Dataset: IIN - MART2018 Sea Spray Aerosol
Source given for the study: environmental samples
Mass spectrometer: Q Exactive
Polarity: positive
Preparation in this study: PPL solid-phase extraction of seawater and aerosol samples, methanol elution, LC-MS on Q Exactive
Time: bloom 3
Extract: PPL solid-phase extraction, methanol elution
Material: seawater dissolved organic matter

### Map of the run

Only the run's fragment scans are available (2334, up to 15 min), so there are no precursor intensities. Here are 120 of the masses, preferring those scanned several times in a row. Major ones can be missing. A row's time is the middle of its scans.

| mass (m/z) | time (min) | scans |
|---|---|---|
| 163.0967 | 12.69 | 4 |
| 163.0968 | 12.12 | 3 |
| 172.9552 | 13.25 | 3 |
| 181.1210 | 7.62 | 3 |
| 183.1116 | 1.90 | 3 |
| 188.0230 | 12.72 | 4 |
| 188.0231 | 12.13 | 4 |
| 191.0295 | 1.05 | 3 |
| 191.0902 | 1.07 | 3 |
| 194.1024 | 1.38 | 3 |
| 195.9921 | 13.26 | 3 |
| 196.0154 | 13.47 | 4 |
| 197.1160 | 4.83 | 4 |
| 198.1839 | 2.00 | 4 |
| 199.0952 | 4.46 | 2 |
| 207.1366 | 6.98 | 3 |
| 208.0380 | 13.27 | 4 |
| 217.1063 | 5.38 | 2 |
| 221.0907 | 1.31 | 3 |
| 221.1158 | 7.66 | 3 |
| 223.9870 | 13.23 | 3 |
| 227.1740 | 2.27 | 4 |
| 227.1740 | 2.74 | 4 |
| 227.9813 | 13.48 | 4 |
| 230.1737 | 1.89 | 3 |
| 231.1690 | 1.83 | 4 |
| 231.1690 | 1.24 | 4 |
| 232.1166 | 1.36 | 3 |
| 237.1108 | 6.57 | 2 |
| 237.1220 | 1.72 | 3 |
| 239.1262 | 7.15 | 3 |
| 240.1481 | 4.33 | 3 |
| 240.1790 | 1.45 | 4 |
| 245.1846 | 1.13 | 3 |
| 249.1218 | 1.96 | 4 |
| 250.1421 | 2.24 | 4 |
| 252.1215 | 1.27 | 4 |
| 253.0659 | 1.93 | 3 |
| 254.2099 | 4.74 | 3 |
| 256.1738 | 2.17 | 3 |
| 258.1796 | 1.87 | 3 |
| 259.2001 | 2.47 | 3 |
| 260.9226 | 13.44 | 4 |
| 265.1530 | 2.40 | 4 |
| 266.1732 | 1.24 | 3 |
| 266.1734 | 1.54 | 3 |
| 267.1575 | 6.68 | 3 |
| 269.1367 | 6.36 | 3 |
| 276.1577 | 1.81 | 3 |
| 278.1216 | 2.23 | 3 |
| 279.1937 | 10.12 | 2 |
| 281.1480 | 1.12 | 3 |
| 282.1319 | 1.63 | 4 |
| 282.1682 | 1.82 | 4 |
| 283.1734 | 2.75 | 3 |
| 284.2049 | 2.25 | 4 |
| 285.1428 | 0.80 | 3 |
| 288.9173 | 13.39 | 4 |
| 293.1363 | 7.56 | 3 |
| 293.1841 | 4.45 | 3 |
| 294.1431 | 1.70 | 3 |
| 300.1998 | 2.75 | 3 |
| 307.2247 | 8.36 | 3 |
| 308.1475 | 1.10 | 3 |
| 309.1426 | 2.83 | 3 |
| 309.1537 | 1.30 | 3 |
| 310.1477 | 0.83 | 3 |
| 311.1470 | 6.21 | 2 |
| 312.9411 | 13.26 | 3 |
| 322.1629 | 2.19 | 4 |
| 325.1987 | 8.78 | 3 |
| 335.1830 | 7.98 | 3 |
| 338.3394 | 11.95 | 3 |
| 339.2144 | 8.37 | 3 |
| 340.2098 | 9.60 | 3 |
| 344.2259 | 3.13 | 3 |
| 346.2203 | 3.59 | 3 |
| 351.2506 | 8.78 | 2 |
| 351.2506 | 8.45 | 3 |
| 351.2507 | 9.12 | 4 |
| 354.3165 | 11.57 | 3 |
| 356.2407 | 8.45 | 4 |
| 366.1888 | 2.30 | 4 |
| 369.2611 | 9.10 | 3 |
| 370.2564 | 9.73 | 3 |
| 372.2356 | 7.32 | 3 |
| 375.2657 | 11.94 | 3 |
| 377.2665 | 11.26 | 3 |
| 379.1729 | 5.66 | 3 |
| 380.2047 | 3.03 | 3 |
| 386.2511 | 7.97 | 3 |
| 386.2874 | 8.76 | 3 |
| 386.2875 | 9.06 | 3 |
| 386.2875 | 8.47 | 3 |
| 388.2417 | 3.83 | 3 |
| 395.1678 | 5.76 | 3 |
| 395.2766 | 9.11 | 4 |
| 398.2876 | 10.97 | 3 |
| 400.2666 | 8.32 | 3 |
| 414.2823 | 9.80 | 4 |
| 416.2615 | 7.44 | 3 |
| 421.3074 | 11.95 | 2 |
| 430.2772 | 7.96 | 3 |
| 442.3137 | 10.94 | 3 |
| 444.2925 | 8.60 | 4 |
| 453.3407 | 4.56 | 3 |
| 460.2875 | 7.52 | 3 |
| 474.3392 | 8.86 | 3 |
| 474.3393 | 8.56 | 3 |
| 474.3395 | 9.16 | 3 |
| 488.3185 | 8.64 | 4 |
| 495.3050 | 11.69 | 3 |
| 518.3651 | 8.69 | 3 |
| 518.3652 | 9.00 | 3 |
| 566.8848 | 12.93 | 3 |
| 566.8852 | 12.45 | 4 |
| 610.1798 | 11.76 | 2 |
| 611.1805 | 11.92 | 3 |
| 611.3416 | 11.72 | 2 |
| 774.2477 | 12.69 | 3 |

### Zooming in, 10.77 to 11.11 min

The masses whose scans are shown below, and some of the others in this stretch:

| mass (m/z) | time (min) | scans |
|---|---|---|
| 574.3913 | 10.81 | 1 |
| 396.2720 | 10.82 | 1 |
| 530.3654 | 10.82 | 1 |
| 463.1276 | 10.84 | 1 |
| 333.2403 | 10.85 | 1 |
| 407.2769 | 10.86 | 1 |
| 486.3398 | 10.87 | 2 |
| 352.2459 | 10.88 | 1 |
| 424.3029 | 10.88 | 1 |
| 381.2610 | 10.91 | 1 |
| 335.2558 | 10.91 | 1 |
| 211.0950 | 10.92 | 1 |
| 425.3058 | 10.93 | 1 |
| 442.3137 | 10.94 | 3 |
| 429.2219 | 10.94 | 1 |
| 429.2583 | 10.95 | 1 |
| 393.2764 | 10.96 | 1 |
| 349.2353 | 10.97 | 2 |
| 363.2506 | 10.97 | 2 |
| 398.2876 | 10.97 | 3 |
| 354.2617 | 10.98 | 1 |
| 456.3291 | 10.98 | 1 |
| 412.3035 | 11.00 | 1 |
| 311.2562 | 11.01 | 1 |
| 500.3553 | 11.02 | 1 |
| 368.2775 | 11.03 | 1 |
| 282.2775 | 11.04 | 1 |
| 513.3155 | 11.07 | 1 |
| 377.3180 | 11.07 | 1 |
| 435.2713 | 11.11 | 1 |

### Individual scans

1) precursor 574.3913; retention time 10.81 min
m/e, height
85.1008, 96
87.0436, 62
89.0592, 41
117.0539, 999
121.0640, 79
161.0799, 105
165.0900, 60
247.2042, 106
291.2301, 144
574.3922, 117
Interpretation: [M+NH4]+ of C30H52O9; a weak lead is CCCCCCCCCc1ccc(OCCOCCOCCOCCOCCOCCOCC(=O)OC)cc1 or something close to it. Confidence 0.53. Class: Phenol ethers.
Assigned peaks:
  85.1008 C6H13+
  87.0436 C4H7O2+
  89.0592 C4H9O2+
  117.0539 C5H9O3+
  121.0640 C8H9O+
  161.0799 C7H13O4+
  165.0900 C10H13O2+
  247.2042 C17H27O+
  291.2301 C19H31O2+
  574.3922 C30H56NO9+ (precursor)
Possible structures for C30H52O9 [M+NH4]+ (probability):
  CCCCCCCCCc1ccc(OCCOCCOCCOCCOCCOCCOCC(=O)OC)cc1 41%
  CCCCCCCCCc1ccc(OCCOCCOCCOCCOCCOCCOCCC(=O)O)cc1 19%
  not listed 40%

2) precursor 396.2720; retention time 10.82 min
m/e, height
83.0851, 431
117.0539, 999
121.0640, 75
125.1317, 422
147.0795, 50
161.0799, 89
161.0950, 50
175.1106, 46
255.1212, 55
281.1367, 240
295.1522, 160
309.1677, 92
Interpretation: Likely formula C22H34O5 ([M+NH4]+, ion C22H38NO5+). Confidence 0.98.
Assigned peaks:
  83.0851 C6H11+
  117.0539 C5H9O3+
  121.0640 C8H9O+
  125.1317 C9H17+
  147.0795 C10H11O+
  161.0799 C7H13O4+
  161.0950 C11H13O+
  175.1106 C12H15O+
  255.1212 C13H19O5+
  281.1367 C15H21O5+
  295.1522 C16H23O5+
  309.1677 C17H25O5+ loss of C5H13N

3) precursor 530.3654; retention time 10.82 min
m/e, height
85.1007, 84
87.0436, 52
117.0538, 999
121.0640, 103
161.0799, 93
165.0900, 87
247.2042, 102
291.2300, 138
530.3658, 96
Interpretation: [M+NH4]+ of C28H48O8; a weak lead is CCCCCCCCCc1ccc(OCCOCCOCCOCCOCCOCC(=O)OC)cc1 or something close to it. Confidence 0.52.
Assigned peaks:
  85.1007 C6H13+
  87.0436 C4H7O2+
  117.0538 C5H9O3+
  121.0640 C8H9O+
  161.0799 C7H13O4+
  165.0900 C10H13O2+
  247.2042 C17H27O+
  291.2300 C19H31O2+
  530.3658 C28H52NO8+ (precursor)
Possible structures for C28H48O8 [M+NH4]+ (probability):
  CCCCCCCCCc1ccc(OCCOCCOCCOCCOCCOCC(=O)OC)cc1 27%
  CCCCCCC(C)(C)c1ccc(OCCOCCOCCOCCOCCOCC(=O)OC)cc1 (in silico) 9%
  not listed 64%

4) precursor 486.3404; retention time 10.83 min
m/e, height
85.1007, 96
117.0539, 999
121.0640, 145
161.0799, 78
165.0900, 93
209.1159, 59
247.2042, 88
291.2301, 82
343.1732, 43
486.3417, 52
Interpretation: [M+NH4]+ of C26H44O7; a weak lead is CCCCCCCCCc1ccc(OCCOCCOCCOCCOCC(=O)OC)cc1 or something close to it. Confidence 0.51.
Assigned peaks:
  85.1007 C6H13+
  117.0539 C5H9O3+
  121.0640 C8H9O+
  161.0799 C7H13O4+
  165.0900 C10H13O2+
  209.1159 C12H17O3+
  247.2042 C17H27O+
  291.2301 C19H31O2+
  343.1732 C17H27O7+
  486.3417 C26H48NO7+ (precursor)

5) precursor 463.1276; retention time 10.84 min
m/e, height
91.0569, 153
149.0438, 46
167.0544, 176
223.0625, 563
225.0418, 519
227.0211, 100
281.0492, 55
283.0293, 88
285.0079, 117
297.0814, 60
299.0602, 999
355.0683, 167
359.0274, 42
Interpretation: Reads as siloxane background ion. Confidence 0.97.

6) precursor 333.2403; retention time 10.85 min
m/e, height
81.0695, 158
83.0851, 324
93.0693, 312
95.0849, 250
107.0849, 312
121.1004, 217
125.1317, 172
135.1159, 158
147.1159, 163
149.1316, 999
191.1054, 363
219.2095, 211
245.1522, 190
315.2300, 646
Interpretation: Ion formula C21H33O3+; adduct and structure open. Confidence 1.00.
Assigned peaks:
  81.0695 C6H9+
  83.0851 C6H11+
  93.0693 C7H9+
  95.0849 C7H11+
  107.0849 C8H11+
  121.1004 C9H13+
  125.1317 C9H17+
  135.1159 C10H15+
  147.1159 C11H15+
  149.1316 C11H17+
  191.1054 C12H15O2+
  219.2095 C16H27+
  245.1522 C16H21O2+ loss of C5H12O
  315.2300 C21H31O2+ loss of H2O
Possible structures for C21H32O3 [M+H]+ (probability):
  Demethylincisterol A3, CC(C)C(C)C=CC(C)C1CCC2C3=CC(=O)OC3(O)CCC21C 32%
  Fusariumin C, CCC(C)C(C)C=CC(C)C1CCC2=C(C(=O)O)C(=O)CCC21C 5%
  not listed 63%

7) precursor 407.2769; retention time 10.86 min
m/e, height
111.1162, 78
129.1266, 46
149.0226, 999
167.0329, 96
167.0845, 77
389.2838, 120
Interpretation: Likely formula C24H38O5 ([M+H]+, ion C24H39O5+). Confidence 0.87.
Assigned peaks:
  111.1162 C8H15+
  129.1266 C8H17O+
  149.0226 C8H5O3+
  167.0329 C8H7O4+
  167.0845 C13H11+

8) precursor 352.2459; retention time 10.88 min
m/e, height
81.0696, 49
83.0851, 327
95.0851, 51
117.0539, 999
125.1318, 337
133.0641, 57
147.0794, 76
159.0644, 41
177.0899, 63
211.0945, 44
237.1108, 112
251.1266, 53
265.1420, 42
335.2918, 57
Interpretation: Likely formula C20H30O4 ([M+NH4]+, ion C20H34NO4+). Confidence 0.98.
Assigned peaks:
  81.0696 C6H9+
  83.0851 C6H11+
  95.0851 C7H11+
  117.0539 C5H9O3+
  125.1318 C9H17+
  133.0641 C9H9O+
  147.0794 C10H11O+
  159.0644 C7H11O4+
  177.0899 C11H13O2+
  211.0945 C11H15O4+
  237.1108 C13H17O4+
  251.1266 C14H19O4+
  265.1420 C15H21O4+ loss of C5H13N

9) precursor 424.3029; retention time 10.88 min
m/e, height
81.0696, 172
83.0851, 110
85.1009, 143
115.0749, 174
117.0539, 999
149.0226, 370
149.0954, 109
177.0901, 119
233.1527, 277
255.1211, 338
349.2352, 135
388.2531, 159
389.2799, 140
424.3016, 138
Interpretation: Elutes with scan 7, and together they fit one molecule, C24H38O5, as [M+H]+ there and [M+NH4]+ here. That would make the ion C24H42NO5+.
Assigned peaks:
  81.0696 C6H9+
  83.0851 C6H11+
  85.1009 C6H13+
  115.0749 C6H11O2+
  117.0539 C5H9O3+
  149.0226 C8H5O3+
  149.0954 C10H13O+
  177.0901 C11H13O2+
  233.1527 C15H21O2+
  255.1211 C13H19O5+
  349.2352 C21H33O4+ loss of C3H9NO
  424.3016 C24H42NO5+ (precursor)

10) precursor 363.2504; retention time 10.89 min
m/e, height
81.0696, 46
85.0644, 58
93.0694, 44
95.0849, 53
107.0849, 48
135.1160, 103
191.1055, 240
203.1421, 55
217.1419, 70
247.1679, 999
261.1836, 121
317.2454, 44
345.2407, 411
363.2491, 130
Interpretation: Ion formula C22H35O4+; adduct and structure open. Confidence 0.99.
Assigned peaks:
  81.0696 C6H9+
  85.0644 C5H9O+
  93.0694 C7H9+
  95.0849 C7H11+
  107.0849 C8H11+
  135.1160 C10H15+
  191.1055 C12H15O2+
  203.1421 C14H19O+
  217.1419 C11H21O4+
  247.1679 C16H23O2+
  261.1836 C17H25O2+
  317.2454 C21H33O2+ loss of CH2O2
  345.2407 C22H33O3+ loss of H2O
  363.2491 C22H35O4+ (precursor)

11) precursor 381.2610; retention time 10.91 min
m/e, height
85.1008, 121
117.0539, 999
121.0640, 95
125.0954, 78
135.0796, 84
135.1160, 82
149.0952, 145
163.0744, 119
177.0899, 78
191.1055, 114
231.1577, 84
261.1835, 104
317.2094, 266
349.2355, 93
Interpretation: Ion formula C22H37O5+; adduct and structure open. Confidence 0.96.
Assigned peaks:
  85.1008 C6H13+
  117.0539 C5H9O3+
  121.0640 C8H9O+
  125.0954 C8H13O+
  135.0796 C9H11O+
  135.1160 C10H15+
  149.0952 C10H13O+
  163.0744 C10H11O2+
  177.0899 C11H13O2+
  191.1055 C12H15O2+
  231.1577 C12H23O4+
  261.1835 C17H25O2+
  317.2094 C20H29O3+
  349.2355 C21H33O4+ loss of CH4O

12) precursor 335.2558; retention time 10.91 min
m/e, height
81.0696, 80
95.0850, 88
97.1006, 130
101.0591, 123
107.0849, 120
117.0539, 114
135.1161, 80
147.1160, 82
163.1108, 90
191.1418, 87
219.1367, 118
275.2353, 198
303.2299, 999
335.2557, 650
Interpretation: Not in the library, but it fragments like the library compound (CC1=C(CCC(C)CC(=O)O)C2(C)CCCC(C)(C)C2C(=O)C1) offset by +14.0157 = +CH2. Ion C21H35O3+, neutral C21H34O3. The scaffold is a hypothesis.
Assigned peaks:
  81.0696 C6H9+
  95.0850 C7H11+
  97.1006 C7H13+
  107.0849 C8H11+
  135.1161 C10H15+
  147.1160 C11H15+
  163.1108 C11H15O+
  191.1418 C13H19O+
  275.2353 C19H31O+ loss of C2H4O2
  303.2299 C20H31O2+ loss of CH4O
  335.2557 C21H35O3+ (precursor)

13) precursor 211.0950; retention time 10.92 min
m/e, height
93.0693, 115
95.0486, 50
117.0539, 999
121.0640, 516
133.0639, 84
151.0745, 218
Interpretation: Ion formula C11H15O4+; adduct and structure open. Confidence 1.00. Class: Phenol ethers.
Assigned peaks:
  93.0693 C7H9+
  95.0486 C6H7O+
  117.0539 C5H9O3+ loss of C6H6O
  121.0640 C8H9O+ loss of C3H6O3
  133.0639 C9H9O+ loss of C2H6O3
  151.0745 C9H11O2+ loss of C2H4O2

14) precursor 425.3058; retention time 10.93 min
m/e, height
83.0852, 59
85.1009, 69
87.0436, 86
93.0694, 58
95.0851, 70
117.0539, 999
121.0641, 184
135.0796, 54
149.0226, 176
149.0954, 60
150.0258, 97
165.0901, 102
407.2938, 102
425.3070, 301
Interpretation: Best ion formula, uncertain: C24H42NO5+. What was isolated is the M+1 isotope of that ion. Confidence 0.72.

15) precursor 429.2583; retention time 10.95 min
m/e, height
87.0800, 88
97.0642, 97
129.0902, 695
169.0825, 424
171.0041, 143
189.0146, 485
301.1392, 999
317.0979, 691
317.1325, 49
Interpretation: Likely formula C24H38O5 ([M+Na]+, ion C24H38NaO5+). Confidence 0.96. Class: Benzene and substituted derivatives.
Assigned peaks:
  87.0800 C5H11O+
  97.0642 C6H9O+
  129.0902 C7H13O2+
  169.0825 C7H14NaO3+
  189.0146 C8H6NaO4+
  301.1392 C16H22NaO4+

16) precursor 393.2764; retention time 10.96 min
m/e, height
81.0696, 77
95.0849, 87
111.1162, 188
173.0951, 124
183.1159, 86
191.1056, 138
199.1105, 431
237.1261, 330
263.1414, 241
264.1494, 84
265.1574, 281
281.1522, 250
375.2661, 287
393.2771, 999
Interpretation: Ion formula C27H37O2+; adduct and structure open. Confidence 0.97.
Assigned peaks:
  81.0696 C6H9+
  95.0849 C7H11+
  111.1162 C8H15+
  173.0951 C12H13O+
  183.1159 C14H15+
  191.1056 C12H15O2+
  199.1105 C14H15O+
  237.1261 C17H17O+
  263.1414 C19H19O+
  264.1494 C19H20O+•
  265.1574 C19H21O+
  281.1522 C19H21O2+
  375.2661 C27H35O+ loss of H2O
  393.2771 C27H37O2+ (precursor)

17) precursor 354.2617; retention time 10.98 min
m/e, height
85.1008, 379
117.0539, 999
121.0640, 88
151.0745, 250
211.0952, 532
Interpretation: Ion formula C20H36NO4+; adduct and structure open. Confidence 1.00.
Assigned peaks:
  85.1008 C6H13+
  117.0539 C5H9O3+
  121.0640 C8H9O+
  151.0745 C9H11O2+
  211.0952 C11H15O4+

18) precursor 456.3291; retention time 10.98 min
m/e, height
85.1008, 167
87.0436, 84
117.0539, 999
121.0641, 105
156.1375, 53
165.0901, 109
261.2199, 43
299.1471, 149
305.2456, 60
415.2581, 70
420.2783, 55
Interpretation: Likely formula C25H42O6 ([M+NH4]+, ion C25H46NO6+). Confidence 0.86.
Assigned peaks:
  85.1008 C6H13+
  87.0436 C4H7O2+
  117.0539 C5H9O3+
  121.0641 C8H9O+
  156.1375 C9H18NO+
  165.0901 C10H13O2+
  261.2199 C18H29O+
  299.1471 C15H23O6+
  305.2456 C20H33O2+

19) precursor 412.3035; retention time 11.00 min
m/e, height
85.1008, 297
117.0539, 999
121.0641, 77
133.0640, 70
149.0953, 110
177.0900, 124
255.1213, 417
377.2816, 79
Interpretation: Likely formula C23H38O5 ([M+NH4]+, ion C23H42NO5+). Confidence 0.98.
Assigned peaks:
  85.1008 C6H13+
  117.0539 C5H9O3+
  121.0641 C8H9O+
  133.0640 C9H9O+
  149.0953 C10H13O+
  177.0900 C11H13O2+
  255.1213 C13H19O5+

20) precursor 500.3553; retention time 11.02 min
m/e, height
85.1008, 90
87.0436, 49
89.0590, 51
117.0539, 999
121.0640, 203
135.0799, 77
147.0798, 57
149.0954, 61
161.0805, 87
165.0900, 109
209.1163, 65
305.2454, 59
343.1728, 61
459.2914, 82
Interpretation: Ion formula C27H50NO7+; adduct and structure open. Confidence 0.98.
Assigned peaks:
  85.1008 C6H13+
  87.0436 C4H7O2+
  117.0539 C5H9O3+
  121.0640 C8H9O+
  135.0799 C9H11O+
  147.0798 C10H11O+
  149.0954 C10H13O+
  161.0805 C7H13O4+
  165.0900 C10H13O2+
  209.1163 C12H17O3+
  305.2454 C20H33O2+
  343.1728 C17H27O7+

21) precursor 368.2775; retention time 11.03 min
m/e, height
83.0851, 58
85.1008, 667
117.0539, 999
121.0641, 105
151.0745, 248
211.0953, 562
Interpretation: Ion formula C21H38NO4+; adduct and structure open. Confidence 0.99.
Assigned peaks:
  83.0851 C6H11+
  85.1008 C6H13+
  117.0539 C5H9O3+
  121.0641 C8H9O+
  151.0745 C9H11O2+
  211.0953 C11H15O4+

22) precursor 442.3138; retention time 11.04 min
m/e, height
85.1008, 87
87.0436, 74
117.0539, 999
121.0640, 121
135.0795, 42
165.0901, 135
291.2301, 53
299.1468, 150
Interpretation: [M+NH4]+ of C24H40O6; a weak lead is CCCCCCCCCc1ccc(OCCOCCOCCOCC(=O)OC)cc1 or something close to it. Confidence 0.52.
Assigned peaks:
  85.1008 C6H13+
  87.0436 C4H7O2+
  117.0539 C5H9O3+
  121.0640 C8H9O+
  135.0795 C9H11O+
  165.0901 C10H13O2+
  291.2301 C19H31O2+
  299.1468 C15H23O6+
Possible structures for C24H40O6 [M+NH4]+ (probability):
  CCCCCCCCCc1ccc(OCCOCCOCCOCC(=O)OC)cc1 43%
  CCCCCCC(C)(C)c1ccc(OCCOCCOCCOCC(=O)OC)cc1 (in silico) 4%
  not listed 53%

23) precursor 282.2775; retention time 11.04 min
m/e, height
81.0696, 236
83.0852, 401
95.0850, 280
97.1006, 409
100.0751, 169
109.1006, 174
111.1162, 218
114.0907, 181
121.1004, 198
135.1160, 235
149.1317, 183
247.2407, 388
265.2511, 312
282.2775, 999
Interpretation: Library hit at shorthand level: FA 18:1 amide | C18H35NO | [M+H]+.
Assigned peaks:
  81.0696 C6H9+
  83.0852 C6H11+
  95.0850 C7H11+
  97.1006 C7H13+
  100.0751 C5H10NO+
  109.1006 C8H13+
  111.1162 C8H15+
  114.0907 C6H12NO+
  121.1004 C9H13+
  135.1160 C10H15+
  149.1317 C11H17+
  247.2407 C18H31+ loss of H2O + NH3
  265.2511 C18H33O+ loss of NH3
  282.2775 C18H36NO+ (precursor)

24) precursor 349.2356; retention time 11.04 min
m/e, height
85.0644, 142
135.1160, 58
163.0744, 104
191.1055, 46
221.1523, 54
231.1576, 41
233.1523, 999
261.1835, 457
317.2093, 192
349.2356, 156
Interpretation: Ion formula C21H33O4+; adduct and structure open. Confidence 1.00.
Assigned peaks:
  85.0644 C5H9O+
  135.1160 C10H15+
  163.0744 C10H11O2+
  191.1055 C12H15O2+
  221.1523 C14H21O2+
  231.1576 C12H23O4+
  233.1523 C15H21O2+
  261.1835 C17H25O2+ loss of C4H8O2
  317.2093 C20H29O3+ loss of CH4O
  349.2356 C21H33O4+ (precursor)

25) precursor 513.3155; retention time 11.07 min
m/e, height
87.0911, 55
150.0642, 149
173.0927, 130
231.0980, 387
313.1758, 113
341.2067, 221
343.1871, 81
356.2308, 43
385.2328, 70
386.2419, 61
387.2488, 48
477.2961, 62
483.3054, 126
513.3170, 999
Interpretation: Losses from the precursor: CH2O to 483.3054. By mass alone: 87.0911 C4H11N2+. Tentative formulas, best first: C29H46NaO6+ 0.19.

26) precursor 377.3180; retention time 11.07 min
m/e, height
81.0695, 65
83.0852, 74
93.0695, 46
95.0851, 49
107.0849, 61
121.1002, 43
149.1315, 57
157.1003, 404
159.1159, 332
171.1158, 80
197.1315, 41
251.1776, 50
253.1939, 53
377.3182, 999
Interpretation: Ion formula C28H41+; adduct and structure open. Confidence 0.99.
Assigned peaks:
  81.0695 C6H9+
  83.0852 C6H11+
  93.0695 C7H9+
  95.0851 C7H11+
  107.0849 C8H11+
  121.1002 C9H13+
  149.1315 C11H17+
  157.1003 C12H13+
  159.1159 C12H15+
  171.1158 C13H15+
  197.1315 C15H17+
  251.1776 C19H23+
  253.1939 C19H25+
  377.3182 C28H41+ (precursor)
Possible structures for C28H44O2 [M+H-2H2O]+ (probability):
  CC1=C(C=CC2=CCCC3(C)C2CCC3C(C)C=CC(C)C(C)C)CC(O)CC1O 6%
  CC(C)C(C)C=CC(C)C1CCC2C3=C(CCC21C)C1(C)CCC(O)CC1(O)C=C3 (in silico) 5%
  not listed 89%

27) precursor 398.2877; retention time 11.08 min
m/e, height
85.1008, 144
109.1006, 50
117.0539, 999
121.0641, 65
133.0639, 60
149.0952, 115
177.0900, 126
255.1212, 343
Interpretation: Ion formula C22H40NO5+; adduct and structure open. Confidence 1.00. Class: Phenol ethers.
Assigned peaks:
  85.1008 C6H13+
  109.1006 C8H13+
  117.0539 C5H9O3+
  121.0641 C8H9O+
  133.0639 C9H9O+
  149.0952 C10H13O+
  177.0900 C11H13O2+
  255.1212 C13H19O5+

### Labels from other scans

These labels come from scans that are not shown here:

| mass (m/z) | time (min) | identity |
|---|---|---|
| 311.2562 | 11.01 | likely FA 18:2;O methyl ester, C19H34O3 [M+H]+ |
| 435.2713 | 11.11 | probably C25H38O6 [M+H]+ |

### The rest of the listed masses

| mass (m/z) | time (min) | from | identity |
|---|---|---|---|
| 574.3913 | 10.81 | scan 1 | tentatively CCCCCCCCCc1ccc(OCCOCCOCCOCCOCCOCCOCC(=O)OC)cc1 or an isomer, C30H52O9 [M+NH4]+, usually a lab contaminant |
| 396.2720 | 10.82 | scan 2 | probably C22H34O5 [M+NH4]+ |
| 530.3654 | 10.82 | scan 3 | tentatively CCCCCCCCCc1ccc(OCCOCCOCCOCCOCCOCC(=O)OC)cc1 or an isomer, C28H48O8 [M+NH4]+, usually a lab contaminant |
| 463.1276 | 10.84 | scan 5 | probably a siloxane background ion |
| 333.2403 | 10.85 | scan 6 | C21H33O3+ |
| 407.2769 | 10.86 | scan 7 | probably C24H38O5 [M+H]+ |
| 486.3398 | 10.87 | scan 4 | tentatively CCCCCCCCCc1ccc(OCCOCCOCCOCCOCC(=O)OC)cc1 or an isomer, C26H44O7 [M+NH4]+, usually a lab contaminant |
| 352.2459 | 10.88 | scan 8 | probably C20H30O4 [M+NH4]+ |
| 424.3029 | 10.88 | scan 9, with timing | probably [M+NH4]+ of the molecule that gives 407.2769 (C24H38O5) |
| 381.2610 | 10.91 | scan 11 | C22H37O5+ |
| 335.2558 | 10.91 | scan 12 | C21H35O3+ |
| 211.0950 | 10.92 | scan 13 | C11H15O4+ |
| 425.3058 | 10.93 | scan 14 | perhaps an isotope peak of C24H42NO5+ |
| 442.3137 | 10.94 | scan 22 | tentatively CCCCCCCCCc1ccc(OCCOCCOCCOCC(=O)OC)cc1 or an isomer, C24H40O6 [M+NH4]+, usually a lab contaminant |
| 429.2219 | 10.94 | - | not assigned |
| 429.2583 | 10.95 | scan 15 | probably C24H38O5 [M+Na]+ |
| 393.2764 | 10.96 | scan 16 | C27H37O2+ |
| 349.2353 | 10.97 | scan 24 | C21H33O4+ |
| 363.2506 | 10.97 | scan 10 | C22H35O4+ |
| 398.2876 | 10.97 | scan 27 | C22H40NO5+, in a PEG-type series, so probably a contaminant |
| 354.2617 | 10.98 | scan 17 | C20H36NO4+, in a PEG-type series, so probably a contaminant |
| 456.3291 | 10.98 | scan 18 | probably C25H42O6 [M+NH4]+ |
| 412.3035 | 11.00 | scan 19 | probably C23H38O5 [M+NH4]+ |
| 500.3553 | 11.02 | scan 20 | C27H50NO7+ |
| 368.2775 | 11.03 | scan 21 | C21H38NO4+ |
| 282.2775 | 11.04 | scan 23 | putatively FA 18:1 amide, C18H35NO [M+H]+, usually a lab contaminant |
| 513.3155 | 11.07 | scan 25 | not assigned |
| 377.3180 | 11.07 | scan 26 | C28H41+ |

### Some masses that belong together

- At 10.86 min, 2 masses probably come from one molecule, C24H38O5: 407.2769 [M+H]+ and 424.3029 [M+NH4]+.